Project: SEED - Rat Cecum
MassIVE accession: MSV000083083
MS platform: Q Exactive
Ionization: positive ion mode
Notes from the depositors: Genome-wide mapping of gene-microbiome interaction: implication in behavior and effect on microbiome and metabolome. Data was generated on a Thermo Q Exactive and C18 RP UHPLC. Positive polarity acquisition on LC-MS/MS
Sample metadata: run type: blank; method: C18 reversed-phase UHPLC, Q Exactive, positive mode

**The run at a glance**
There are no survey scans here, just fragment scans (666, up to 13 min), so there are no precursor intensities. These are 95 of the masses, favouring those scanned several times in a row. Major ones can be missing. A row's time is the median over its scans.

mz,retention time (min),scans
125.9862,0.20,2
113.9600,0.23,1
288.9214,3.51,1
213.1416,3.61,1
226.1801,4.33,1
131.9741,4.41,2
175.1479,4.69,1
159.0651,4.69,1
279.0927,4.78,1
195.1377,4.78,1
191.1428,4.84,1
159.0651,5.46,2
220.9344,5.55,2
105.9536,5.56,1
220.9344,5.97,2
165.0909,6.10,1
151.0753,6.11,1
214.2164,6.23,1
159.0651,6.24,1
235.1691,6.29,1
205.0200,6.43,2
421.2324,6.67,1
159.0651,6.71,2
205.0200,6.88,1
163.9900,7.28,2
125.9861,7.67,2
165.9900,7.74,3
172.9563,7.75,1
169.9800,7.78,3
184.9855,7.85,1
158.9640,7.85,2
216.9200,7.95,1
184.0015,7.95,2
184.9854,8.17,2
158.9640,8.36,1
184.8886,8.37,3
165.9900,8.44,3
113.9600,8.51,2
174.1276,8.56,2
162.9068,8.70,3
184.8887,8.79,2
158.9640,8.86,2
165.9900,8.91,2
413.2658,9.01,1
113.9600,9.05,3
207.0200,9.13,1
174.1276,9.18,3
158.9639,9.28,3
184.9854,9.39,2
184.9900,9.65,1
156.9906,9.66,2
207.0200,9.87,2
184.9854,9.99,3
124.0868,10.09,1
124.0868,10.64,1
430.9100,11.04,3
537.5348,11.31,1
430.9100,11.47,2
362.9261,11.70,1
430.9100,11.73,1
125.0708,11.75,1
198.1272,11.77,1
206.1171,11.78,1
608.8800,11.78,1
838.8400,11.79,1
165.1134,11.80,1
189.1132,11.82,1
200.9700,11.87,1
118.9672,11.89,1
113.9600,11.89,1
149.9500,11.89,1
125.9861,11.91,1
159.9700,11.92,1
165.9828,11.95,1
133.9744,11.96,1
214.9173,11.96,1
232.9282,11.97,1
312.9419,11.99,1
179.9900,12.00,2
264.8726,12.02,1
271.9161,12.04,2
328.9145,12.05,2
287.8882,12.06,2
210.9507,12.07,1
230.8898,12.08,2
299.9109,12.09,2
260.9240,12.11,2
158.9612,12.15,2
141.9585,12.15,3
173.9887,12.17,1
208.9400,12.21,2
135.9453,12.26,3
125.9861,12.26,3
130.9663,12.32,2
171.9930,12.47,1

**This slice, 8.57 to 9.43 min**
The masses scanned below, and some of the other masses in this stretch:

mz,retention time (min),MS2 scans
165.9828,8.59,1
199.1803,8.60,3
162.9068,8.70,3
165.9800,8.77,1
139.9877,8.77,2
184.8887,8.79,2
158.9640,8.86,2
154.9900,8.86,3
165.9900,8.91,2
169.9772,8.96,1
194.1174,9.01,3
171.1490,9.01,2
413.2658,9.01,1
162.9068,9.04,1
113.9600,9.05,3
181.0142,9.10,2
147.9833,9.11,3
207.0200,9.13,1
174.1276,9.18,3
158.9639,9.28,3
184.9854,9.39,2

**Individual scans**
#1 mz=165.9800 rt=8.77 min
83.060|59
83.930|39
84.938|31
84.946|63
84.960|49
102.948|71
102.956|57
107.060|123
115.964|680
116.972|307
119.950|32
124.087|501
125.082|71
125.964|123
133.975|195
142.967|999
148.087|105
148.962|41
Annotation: Reads as inorganic or metal-containing ion. Confidence 0.80.

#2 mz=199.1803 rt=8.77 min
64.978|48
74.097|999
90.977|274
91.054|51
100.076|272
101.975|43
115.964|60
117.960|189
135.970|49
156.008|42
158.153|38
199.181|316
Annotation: Fragment formulas: 100.076 C5H10NO+, 91.054 C7H7+, 74.097 C4H12N+. Ion formula probably C11H23N2O+. Confidence 0.61.
Possible structures for C11H22N2O [M+H]+ (probability): 3-cyclohexyl-1,1-diethylurea, CCN(CC)C(=O)NC1CCCCC1 (0.49) | other (0.51)

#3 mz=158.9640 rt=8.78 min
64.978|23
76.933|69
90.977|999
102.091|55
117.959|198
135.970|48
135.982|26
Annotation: Reads as salt cluster ion. Confidence 0.80.

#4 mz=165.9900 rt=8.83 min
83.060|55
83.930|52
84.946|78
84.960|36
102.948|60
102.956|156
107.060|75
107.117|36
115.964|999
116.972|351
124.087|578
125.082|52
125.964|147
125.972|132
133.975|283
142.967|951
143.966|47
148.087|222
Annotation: Reads as inorganic or metal-containing ion. This scan alone may not settle the call. Confidence 0.78.

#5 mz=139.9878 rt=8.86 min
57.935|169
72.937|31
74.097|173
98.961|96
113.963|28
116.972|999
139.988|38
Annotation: Reads as inorganic or metal-containing ion. This scan alone may not settle the call. Confidence 0.78.

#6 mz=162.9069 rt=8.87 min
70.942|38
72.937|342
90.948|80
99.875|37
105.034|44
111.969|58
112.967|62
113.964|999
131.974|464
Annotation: Reads as inorganic or metal-containing ion. Confidence 0.80.

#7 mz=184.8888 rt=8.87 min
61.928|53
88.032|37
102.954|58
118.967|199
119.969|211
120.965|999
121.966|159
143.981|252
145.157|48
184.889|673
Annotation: Reads as inorganic or metal-containing ion. Confidence 0.80.

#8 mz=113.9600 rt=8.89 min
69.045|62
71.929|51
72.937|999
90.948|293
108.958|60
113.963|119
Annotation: Reads as inorganic or metal-containing ion. Confidence 0.80.

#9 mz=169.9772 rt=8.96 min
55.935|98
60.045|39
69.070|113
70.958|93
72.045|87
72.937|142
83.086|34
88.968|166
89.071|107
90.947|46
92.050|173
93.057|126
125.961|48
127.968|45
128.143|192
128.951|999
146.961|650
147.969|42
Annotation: Reads as inorganic or metal-containing ion. Confidence 0.80.

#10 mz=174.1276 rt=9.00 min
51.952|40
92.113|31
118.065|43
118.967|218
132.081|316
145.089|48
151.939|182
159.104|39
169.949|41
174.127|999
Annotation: Precursor loses C3H6 to 132.081, C4H8 to 118.065. Fragments: 132.081 C9H10N+, 118.065 C8H8N+. Ion C12H16N+, likely [M+H]+ of C12H15N; structure open.

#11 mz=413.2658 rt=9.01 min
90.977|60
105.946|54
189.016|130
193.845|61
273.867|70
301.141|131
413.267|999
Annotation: Assigned ions: 301.141 C16H22NaO4+, 189.016 C8H6NaO4+. [M+Na]+ of C24H38O4; a weak lead is Dioctyl Phthalate, CCCCCCCCOC(=O)c1ccccc1C(=O)OCCCCCCCC or something close to it. Confidence 0.59. Class: Benzene and substituted derivatives.

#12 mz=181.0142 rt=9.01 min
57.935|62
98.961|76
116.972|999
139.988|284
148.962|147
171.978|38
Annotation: Reads as inorganic or metal-containing ion. Confidence 0.80.

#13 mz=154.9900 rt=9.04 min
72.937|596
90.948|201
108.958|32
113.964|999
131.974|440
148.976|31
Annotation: Reads as inorganic or metal-containing ion. Confidence 0.80.

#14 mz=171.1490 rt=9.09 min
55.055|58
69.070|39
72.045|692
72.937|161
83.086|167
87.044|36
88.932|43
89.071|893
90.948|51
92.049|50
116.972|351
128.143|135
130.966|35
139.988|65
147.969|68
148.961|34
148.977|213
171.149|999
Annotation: Precursor loses HNCO to 128.143. Assigned ions: 128.143 C8H18N+, 92.049 C6H6N+, 89.071 C3H9N2O+, 83.086 C6H11+, 72.045 C3H6NO+, 55.055 C4H7+. [M+H]+ of C9H18N2O; best candidate, uncertain: 3-Cyclohexyl-1,1-dimethylurea, CN(C)C(=O)NC1CCCCC1. Confidence 0.58.
Possible structures for C9H18N2O [M+H]+ (probability): 3-Cyclohexyl-1,1-dimethylurea, CN(C)C(=O)NC1CCCCC1 (0.58) | other (0.42)

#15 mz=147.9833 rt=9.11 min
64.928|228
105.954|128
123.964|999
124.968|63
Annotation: Reads as inorganic or metal-containing ion. Confidence 0.80.

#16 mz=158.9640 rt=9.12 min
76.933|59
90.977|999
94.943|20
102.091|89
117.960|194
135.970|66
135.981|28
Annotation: Reads as salt cluster ion. Confidence 0.80.

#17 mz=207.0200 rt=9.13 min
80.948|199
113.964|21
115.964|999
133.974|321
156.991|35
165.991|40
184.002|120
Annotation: Reads as inorganic or metal-containing ion. Confidence 0.80.

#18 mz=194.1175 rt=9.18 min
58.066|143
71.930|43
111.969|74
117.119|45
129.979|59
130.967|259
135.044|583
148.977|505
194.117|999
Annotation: Precursor loses C3H9N to 135.044. Fragment formulas: 135.044 C8H7O2+, 58.066 C3H8N+. Ion C11H16NO2+, likely [M]+ of C11H16NO2; structure open.

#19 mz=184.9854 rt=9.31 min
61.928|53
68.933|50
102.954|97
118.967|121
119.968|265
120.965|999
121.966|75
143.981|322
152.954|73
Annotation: Reads as inorganic or metal-containing ion. Confidence 0.80.

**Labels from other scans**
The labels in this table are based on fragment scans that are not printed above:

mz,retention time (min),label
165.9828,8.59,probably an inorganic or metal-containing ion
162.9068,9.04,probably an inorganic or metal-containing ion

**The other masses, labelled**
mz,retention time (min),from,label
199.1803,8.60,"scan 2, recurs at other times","tentatively C11H23N2O+ (perhaps background, or a peak's tail)"
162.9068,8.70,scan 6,probably an inorganic or metal-containing ion
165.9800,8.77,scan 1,probably an inorganic or metal-containing ion
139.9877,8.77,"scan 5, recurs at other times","probably an inorganic or metal-containing ion (perhaps background, or a peak's tail)"
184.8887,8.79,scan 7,probably an inorganic or metal-containing ion
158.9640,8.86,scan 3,probably a salt cluster ion
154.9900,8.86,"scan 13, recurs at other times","probably an inorganic or metal-containing ion (perhaps background, or a peak's tail)"
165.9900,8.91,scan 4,probably an inorganic or metal-containing ion
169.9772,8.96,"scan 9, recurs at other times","probably an inorganic or metal-containing ion (perhaps background, or a peak's tail)"
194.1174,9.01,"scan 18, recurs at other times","probably C11H16NO2 [M]+ (perhaps background, or a peak's tail)"
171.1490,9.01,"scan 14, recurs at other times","tentatively 3-Cyclohexyl-1,1-dimethylurea, C9H18N2O [M+H]+ (perhaps background, or a peak's tail)"
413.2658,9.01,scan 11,"tentatively Dioctyl Phthalate or an isomer, C24H38O4 [M+Na]+, usually a lab contaminant"
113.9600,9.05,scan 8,probably an inorganic or metal-containing ion
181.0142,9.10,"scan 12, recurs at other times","probably an inorganic or metal-containing ion (perhaps background, or a peak's tail)"
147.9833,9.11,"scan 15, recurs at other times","probably an inorganic or metal-containing ion (perhaps background, or a peak's tail)"
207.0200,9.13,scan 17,probably an inorganic or metal-containing ion
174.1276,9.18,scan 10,probably C12H15N [M+H]+
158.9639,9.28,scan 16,probably a salt cluster ion
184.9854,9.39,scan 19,probably an inorganic or metal-containing ion